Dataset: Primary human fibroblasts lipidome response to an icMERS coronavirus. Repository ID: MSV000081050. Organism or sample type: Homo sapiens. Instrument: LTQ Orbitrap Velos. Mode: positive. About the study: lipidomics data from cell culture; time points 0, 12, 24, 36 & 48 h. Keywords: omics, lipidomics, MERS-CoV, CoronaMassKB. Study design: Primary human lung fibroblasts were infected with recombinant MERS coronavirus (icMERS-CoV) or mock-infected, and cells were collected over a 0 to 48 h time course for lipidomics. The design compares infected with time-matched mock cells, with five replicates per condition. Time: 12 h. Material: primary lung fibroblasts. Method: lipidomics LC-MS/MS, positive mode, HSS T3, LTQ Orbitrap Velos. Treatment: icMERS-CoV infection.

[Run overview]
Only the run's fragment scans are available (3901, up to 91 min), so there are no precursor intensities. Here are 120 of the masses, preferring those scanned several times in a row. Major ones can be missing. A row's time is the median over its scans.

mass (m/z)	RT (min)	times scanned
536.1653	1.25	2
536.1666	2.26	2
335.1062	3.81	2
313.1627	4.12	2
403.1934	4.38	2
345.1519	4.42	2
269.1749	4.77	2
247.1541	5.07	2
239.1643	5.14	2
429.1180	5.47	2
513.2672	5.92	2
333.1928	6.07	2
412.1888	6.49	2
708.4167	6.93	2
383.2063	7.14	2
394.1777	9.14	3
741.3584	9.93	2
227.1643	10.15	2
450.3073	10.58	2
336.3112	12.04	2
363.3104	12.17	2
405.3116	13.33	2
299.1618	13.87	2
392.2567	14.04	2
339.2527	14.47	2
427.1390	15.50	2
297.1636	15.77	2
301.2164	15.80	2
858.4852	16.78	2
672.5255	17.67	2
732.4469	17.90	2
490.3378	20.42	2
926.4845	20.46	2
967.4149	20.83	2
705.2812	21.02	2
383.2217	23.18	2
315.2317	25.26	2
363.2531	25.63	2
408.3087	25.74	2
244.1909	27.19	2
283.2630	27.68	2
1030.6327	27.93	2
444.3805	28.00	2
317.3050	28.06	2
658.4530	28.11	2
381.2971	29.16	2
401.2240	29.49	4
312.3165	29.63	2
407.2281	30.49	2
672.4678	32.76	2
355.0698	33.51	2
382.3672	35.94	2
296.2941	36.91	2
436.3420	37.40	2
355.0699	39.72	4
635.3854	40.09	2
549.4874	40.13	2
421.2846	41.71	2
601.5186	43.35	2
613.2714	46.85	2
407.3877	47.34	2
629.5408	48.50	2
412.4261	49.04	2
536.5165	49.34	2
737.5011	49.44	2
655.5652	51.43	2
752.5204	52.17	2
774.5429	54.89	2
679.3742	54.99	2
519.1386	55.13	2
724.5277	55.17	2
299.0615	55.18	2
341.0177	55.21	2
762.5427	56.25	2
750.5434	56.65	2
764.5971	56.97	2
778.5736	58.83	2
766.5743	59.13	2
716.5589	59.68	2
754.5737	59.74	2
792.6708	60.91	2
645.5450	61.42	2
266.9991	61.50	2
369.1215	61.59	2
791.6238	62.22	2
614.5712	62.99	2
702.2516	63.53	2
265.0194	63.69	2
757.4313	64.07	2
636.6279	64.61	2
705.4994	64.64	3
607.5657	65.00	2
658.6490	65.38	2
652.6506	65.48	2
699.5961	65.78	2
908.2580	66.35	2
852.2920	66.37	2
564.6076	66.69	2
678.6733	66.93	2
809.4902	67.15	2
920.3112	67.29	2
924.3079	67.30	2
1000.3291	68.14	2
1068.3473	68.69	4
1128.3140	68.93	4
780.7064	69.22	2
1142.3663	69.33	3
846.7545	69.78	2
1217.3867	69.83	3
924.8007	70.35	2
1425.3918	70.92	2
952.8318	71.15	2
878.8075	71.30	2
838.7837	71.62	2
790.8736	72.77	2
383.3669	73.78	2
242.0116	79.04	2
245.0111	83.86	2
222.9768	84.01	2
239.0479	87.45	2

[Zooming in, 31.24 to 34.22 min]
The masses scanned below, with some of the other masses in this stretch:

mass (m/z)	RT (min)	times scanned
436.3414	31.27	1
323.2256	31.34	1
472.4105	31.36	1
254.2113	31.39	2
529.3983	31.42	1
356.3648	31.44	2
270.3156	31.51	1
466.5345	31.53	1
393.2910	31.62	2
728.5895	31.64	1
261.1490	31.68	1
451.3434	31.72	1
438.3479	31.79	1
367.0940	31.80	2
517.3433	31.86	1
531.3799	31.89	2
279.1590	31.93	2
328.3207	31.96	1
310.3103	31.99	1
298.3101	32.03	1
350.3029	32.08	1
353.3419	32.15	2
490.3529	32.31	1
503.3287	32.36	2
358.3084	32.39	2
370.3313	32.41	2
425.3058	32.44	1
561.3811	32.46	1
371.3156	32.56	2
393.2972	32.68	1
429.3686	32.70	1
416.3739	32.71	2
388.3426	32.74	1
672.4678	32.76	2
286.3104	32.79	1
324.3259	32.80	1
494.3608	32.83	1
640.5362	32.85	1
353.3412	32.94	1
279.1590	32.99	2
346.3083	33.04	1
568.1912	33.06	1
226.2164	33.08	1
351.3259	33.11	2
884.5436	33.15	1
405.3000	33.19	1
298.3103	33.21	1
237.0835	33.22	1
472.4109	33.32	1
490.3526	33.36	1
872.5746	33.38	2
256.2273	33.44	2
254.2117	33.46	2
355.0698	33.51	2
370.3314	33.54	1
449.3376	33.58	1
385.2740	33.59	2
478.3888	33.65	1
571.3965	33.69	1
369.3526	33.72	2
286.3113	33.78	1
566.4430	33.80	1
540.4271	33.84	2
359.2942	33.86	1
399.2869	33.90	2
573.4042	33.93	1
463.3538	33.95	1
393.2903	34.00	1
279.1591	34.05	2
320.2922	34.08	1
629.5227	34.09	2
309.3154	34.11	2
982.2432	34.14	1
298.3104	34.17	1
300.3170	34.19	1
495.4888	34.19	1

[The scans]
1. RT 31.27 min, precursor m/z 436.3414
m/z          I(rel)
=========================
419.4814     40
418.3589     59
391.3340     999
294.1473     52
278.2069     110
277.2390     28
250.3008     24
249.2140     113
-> Best ion formula, uncertain: C26H46NO4+. This scan alone may not settle the call. Much of the strong signal is not assigned to this ion.

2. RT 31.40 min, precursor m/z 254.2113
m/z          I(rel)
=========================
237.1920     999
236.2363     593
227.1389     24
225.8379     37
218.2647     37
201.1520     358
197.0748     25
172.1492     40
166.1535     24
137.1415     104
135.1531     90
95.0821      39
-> Ion formula C15H28NO2+; adduct and structure open. This scan alone may not settle the call. Much of the strong signal is not assigned to this ion.

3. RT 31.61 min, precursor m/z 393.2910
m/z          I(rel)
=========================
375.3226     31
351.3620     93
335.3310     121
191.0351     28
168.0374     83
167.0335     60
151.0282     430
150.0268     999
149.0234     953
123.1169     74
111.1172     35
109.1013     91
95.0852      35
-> Low-mass fragments fit 123.1169 C9H15+, 109.1013 C8H13+. No confident formula. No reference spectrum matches.

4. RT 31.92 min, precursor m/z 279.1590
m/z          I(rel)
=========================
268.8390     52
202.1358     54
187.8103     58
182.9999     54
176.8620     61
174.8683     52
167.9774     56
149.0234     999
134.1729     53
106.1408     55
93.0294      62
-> C16H23O4+; most likely C16H22O4 as [M+H]+. No structure assigned. Class: Benzene and substituted derivatives.
Assigned peaks:
- 149.0234 = C8H5O3+

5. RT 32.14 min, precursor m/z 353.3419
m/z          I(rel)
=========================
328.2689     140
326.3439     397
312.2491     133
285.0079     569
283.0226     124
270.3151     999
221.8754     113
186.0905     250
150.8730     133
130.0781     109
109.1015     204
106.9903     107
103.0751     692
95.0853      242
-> Low-mass fragments fit 109.1015 C8H13+, 103.0751 C5H11O2+, 95.0853 C7H11+. No confident formula. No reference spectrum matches.

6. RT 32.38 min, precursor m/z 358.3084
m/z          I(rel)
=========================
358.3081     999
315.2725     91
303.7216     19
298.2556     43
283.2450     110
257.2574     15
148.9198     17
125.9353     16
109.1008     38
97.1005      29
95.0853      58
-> Ion formula C22H41NNaO+; adduct and structure open. This ion alone may not settle the call.

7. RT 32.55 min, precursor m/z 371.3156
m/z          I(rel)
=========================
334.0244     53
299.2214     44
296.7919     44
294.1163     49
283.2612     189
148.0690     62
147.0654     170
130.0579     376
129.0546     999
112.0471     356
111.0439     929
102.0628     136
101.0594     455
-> [M+H]+ of C22H42O4; probably Di(2-ethylhexyl) adipate, CCCCC(CC)COC(=O)CCCCC(=O)OCC(CC)CCCC or a near isomer. Class: Fatty Acyls.
Assigned peaks:
- 299.2214 = C17H31O4+ (loss of C5H12)
- 147.0654 = C6H11O4+
- 129.0546 = C6H9O3+
- 111.0439 = C6H7O2+
- 101.0594 = C5H9O2+
Possible structures for C22H42O4 [M+H]+ (probability):
- Di(2-ethylhexyl) adipate, CCCCC(CC)COC(=O)CCCCC(=O)OCC(CC)CCCC 0.42
- not listed 0.58

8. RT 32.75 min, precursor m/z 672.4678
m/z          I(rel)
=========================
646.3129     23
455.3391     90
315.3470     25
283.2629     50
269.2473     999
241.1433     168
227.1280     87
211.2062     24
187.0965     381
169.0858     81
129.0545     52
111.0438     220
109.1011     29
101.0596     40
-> Best ion formula, uncertain: C36H66NO10+.
Assigned peaks:
- 283.2629 = C18H35O2+
- 269.2473 = C17H33O2+
- 241.1433 = C13H21O4+
- 227.1280 = C12H19O4+
- 187.0965 = C9H15O4+
- 169.0858 = C9H13O3+
- 129.0545 = C6H9O3+
- 111.0438 = C6H7O2+
- 101.0596 = C5H9O2+

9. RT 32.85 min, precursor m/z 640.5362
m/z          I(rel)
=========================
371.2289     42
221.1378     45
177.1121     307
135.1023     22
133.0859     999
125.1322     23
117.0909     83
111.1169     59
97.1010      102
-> C34H74NO9+; most likely C34H70O9 as [M+NH4]+. No structure assigned. Class: Organooxygen compounds.
Assigned peaks:
- 371.2289 = C16H35O9+
- 117.0909 = C6H13O2+
- 111.1169 = C8H15+
- 97.1010 = C7H13+
Possible structures for C34H70O9 [M+NH4]+ (probability):
- CCCCCCCCCCCCCCCCCCOCCOCCOCCOCCOCCOCCOCCOCCO 0.52
- not listed 0.48

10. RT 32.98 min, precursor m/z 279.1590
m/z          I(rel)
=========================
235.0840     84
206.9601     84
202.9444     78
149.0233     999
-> C16H23O4+; most likely C16H22O4 as [M+H]+. No structure assigned. Class: Benzene and substituted derivatives.
Assigned peaks:
- 149.0233 = C8H5O3+
Possible structures for C16H22O4 [M+H]+ (probability):
- Dibutyl phthalate, CCCCOC(=O)c1ccccc1C(=O)OCCCC 0.30
- Diisobutyl phthalate, CC(C)COC(=O)c1ccccc1C(=O)OCC(C)C 0.08
- Octyl hydrogen phthalate, CCCCCCCCOC(=O)c1ccccc1C(=O)O 0.07
- not listed 0.55

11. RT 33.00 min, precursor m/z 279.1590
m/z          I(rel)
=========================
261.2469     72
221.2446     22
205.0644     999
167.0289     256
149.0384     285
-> Ion formula C16H23O4+; adduct and structure open. This scan alone may not settle the call. Much of the strong signal is not assigned to this ion.

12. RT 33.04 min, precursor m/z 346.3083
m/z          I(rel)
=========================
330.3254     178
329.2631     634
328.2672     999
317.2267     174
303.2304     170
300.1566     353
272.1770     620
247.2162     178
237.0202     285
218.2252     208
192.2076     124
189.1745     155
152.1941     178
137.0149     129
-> Ion formula C21H41NNaO+; adduct and structure open. This ion alone may not settle the call. Much of the strong signal is not assigned to this ion.

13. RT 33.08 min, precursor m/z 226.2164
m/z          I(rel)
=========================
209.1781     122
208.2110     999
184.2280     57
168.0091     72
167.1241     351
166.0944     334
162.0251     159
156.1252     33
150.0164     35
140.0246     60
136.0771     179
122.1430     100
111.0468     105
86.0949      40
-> Best ion formula, uncertain: C14H28NO+. Much of the strong signal is not assigned to this ion.

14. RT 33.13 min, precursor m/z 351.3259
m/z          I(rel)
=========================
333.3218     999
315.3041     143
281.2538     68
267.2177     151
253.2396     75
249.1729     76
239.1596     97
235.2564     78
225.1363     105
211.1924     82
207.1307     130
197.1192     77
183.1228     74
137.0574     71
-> Ion formula C23H43O2+; adduct and structure open. This scan alone may not settle the call. Much of the strong signal is not assigned to this ion.

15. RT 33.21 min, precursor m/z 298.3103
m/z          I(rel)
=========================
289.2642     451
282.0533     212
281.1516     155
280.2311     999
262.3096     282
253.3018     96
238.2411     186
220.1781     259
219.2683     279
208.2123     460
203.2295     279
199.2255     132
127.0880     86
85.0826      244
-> Ion formula C19H40NO+; adduct and structure open. Much of the strong signal is not assigned to this ion.

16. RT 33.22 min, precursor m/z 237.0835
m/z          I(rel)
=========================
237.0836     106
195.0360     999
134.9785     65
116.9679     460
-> Reads as inorganic or metal-containing ion.

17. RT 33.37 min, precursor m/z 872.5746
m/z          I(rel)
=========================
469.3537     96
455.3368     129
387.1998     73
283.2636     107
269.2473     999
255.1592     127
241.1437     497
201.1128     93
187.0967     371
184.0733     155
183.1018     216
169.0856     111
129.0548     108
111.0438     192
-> Low-mass fragments fit 129.0548 C6H9O3+, 111.0438 C6H7O2+. No confident formula. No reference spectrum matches.

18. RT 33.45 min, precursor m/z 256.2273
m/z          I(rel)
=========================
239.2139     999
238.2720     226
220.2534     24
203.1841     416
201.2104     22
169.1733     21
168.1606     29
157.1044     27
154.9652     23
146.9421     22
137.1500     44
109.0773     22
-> Ion formula C15H30NO2+; adduct and structure open. This scan alone may not settle the call. Much of the strong signal is not assigned to this ion.

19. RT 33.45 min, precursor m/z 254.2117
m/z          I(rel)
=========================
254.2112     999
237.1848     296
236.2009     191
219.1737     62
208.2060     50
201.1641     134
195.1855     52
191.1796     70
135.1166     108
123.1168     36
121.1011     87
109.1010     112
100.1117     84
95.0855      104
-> Ion formula C15H28NO2+; adduct and structure open.
Assigned peaks:
- 254.2112 = C15H28NO2+ (precursor)
- 237.1848 = C15H25O2+ (loss of NH3)
- 236.2009 = C15H26NO+ (loss of H2O)
- 219.1737 = C15H23O+ (loss of H2O + NH3)
- 208.2060 = C14H26N+ (loss of CH2O2)
- 201.1641 = C15H21+ (loss of 2 H2O + NH3)
- 191.1796 = C14H23+ (loss of CH5NO2)
- 135.1166 = C10H15+
- 123.1168 = C9H15+
- 121.1011 = C9H13+
- 109.1010 = C8H13+
- 95.0855 = C7H11+

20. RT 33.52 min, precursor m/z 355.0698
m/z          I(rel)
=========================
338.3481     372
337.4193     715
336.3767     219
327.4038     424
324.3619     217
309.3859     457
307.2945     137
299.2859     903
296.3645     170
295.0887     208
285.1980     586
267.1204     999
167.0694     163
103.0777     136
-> Reads as siloxane background ion. This scan alone may not settle the call.

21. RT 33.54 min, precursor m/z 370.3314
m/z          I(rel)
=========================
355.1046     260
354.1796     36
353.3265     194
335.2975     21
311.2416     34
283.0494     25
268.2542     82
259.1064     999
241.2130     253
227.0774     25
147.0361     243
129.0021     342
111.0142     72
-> Ion formula C22H44NO3+; adduct and structure open. This scan alone may not settle the call. Much of the strong signal is not assigned to this ion.

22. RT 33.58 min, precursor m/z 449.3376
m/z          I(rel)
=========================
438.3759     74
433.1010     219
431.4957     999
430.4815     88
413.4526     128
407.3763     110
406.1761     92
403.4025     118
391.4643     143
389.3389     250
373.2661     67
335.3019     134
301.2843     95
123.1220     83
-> Best ion formula, uncertain: C26H45N2O4+. This scan alone may not settle the call. Much of the strong signal is not assigned to this ion.

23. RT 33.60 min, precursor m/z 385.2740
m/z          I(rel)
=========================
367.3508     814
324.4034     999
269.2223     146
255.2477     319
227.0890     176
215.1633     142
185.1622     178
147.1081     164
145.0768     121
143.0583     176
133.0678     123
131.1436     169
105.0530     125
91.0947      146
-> Best ion formula, uncertain: C25H37O3+. This scan alone may not settle the call. Much of the strong signal is not assigned to this ion.

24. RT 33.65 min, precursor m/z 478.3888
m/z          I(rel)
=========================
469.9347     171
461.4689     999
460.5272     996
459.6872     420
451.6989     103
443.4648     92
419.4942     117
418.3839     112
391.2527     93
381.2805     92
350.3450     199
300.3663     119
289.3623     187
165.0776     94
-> Best ion formula, uncertain: C29H52NO4+. Much of the strong signal is not assigned to this ion.

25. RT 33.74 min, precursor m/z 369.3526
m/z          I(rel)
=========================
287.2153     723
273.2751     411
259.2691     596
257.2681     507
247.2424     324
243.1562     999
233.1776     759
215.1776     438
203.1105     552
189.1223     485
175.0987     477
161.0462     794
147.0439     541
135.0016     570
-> Ion formula C27H45+; adduct and structure open. This scan alone may not settle the call. Much of the strong signal is not assigned to this ion.

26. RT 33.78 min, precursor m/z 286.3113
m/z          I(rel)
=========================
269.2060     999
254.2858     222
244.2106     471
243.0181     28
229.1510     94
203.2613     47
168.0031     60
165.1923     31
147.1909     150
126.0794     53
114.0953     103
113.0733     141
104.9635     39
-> Best ion formula, uncertain: C18H40NO+. This scan alone may not settle the call. Much of the strong signal is not assigned to this ion.

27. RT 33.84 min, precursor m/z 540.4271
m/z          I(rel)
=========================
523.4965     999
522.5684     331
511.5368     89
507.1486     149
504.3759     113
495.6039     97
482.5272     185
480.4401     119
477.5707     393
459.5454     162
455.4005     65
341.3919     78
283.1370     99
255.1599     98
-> Ion formula C31H58NO6+; adduct and structure open. This scan alone may not settle the call. Much of the strong signal is not assigned to this ion.

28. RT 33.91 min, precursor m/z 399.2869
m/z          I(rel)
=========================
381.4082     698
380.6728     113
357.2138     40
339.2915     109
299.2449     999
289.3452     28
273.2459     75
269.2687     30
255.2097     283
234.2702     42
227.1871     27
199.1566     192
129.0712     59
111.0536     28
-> Best ion formula, uncertain: C24H40NaO3+. This scan alone may not settle the call. Much of the strong signal is not assigned to this ion.

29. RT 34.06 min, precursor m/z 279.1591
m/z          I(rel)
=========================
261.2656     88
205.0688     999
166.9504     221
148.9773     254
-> Ion formula C16H23O4+; adduct and structure open. This scan alone may not settle the call. Much of the strong signal is not assigned to this ion.

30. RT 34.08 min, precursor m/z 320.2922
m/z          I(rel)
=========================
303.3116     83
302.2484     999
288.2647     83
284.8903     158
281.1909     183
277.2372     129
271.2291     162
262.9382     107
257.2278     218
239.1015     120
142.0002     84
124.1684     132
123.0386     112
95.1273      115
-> Best ion formula, uncertain: C19H39NNaO+. This ion alone may not settle the call. Much of the strong signal is not assigned to this ion.

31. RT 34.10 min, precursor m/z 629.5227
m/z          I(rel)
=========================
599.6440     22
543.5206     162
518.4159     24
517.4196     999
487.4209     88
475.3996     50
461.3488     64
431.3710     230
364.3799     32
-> Reads as inorganic or metal-containing ion. This scan alone may not settle the call.

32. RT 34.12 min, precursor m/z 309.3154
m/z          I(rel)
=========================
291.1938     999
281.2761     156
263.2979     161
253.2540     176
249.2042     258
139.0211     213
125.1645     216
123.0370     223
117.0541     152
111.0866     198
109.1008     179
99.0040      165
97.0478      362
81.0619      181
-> Ion formula C21H41O+; adduct and structure open. This scan alone may not settle the call. Much of the strong signal is not assigned to this ion.

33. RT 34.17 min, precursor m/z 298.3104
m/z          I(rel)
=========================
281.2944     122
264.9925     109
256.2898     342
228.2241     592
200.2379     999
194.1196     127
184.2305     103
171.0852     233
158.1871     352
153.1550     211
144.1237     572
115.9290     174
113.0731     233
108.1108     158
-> C19H40NO+; most likely C19H39NO as [M+H]+. No structure assigned. Much of the strong signal is not assigned to this ion.

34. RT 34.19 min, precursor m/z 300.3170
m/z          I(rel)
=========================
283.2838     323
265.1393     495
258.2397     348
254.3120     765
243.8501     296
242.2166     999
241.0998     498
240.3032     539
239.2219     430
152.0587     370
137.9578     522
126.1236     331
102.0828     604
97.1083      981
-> Best ion formula, uncertain: C19H40NO+. What was isolated is the M+2 isotope of that ion.

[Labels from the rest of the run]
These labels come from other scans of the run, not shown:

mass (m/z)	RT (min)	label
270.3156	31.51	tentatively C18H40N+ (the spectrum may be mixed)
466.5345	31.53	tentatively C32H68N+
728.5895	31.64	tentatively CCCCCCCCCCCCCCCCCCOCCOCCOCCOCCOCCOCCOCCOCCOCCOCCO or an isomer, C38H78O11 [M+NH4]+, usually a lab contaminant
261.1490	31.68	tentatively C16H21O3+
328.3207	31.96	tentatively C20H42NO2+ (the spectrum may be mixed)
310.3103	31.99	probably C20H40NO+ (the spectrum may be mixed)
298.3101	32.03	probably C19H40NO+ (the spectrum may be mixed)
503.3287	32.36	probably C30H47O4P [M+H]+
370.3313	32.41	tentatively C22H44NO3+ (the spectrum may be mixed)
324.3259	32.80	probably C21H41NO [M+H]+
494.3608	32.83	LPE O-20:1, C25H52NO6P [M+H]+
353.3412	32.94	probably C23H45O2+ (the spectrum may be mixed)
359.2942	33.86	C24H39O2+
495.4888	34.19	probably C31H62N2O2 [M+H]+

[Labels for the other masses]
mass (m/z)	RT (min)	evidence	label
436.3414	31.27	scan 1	tentatively C26H46NO4+ (the spectrum may be mixed)
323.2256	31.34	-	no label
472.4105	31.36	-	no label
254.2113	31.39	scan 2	probably C15H28NO2+ (the spectrum may be mixed)
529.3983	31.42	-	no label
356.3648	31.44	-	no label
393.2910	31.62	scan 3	no label
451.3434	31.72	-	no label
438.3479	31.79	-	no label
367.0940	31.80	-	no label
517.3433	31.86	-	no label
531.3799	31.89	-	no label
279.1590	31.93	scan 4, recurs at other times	probably C16H22O4 [M+H]+ (perhaps background, or a peak's tail)
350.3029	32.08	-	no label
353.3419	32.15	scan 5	no label
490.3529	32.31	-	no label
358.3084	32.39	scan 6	probably C22H41NNaO+
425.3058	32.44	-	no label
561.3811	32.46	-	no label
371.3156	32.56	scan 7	likely Di(2-ethylhexyl) adipate or an isomer, C22H42O4 [M+H]+, usually a lab contaminant
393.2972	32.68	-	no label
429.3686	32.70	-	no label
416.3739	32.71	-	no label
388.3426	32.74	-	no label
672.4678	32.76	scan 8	tentatively C36H66NO10+
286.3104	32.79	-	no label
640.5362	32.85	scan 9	probably C34H70O9 [M+NH4]+
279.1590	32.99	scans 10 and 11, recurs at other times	probably C16H22O4 [M+H]+ (perhaps background, or a peak's tail)
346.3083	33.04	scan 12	probably C21H41NNaO+ (the spectrum may be mixed)
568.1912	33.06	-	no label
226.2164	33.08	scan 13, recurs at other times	tentatively C14H28NO+ (the spectrum may be mixed) (perhaps background, or a peak's tail)
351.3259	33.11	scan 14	probably C23H43O2+ (the spectrum may be mixed)
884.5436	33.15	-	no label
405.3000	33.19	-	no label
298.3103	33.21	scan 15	probably C19H40NO+ (the spectrum may be mixed)
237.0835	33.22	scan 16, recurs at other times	probably an inorganic or metal-containing ion (perhaps background, or a peak's tail)
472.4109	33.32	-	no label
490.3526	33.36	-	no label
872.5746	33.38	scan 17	no label
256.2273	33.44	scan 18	probably C15H30NO2+ (the spectrum may be mixed)
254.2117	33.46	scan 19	C15H28NO2+
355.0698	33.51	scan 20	probably a siloxane background ion
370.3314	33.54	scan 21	probably C22H44NO3+ (the spectrum may be mixed)
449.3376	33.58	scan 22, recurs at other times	tentatively C26H45N2O4+ (the spectrum may be mixed) (perhaps background, or a peak's tail)
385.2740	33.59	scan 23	tentatively C25H37O3+ (the spectrum may be mixed)
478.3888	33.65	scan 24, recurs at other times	tentatively C29H52NO4+ (the spectrum may be mixed) (perhaps background, or a peak's tail)
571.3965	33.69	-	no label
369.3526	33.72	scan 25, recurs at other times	probably C27H45+ (the spectrum may be mixed) (perhaps background, or a peak's tail)
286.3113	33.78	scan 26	tentatively C18H40NO+ (the spectrum may be mixed)
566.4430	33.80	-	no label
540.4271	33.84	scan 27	probably C31H58NO6+ (the spectrum may be mixed)
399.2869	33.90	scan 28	tentatively C24H40NaO3+ (the spectrum may be mixed)
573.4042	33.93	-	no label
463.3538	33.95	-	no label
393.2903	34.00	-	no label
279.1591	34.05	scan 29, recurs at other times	probably C16H23O4+ (the spectrum may be mixed) (perhaps background, or a peak's tail)
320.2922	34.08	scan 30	tentatively C19H39NNaO+ (the spectrum may be mixed)
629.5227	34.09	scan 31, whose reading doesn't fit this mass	no label
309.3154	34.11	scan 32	probably C21H41O+ (the spectrum may be mixed)
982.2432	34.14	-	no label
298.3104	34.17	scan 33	probably C19H39NO [M+H]+ (the spectrum may be mixed)
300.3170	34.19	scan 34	perhaps an isotope peak of C19H40NO+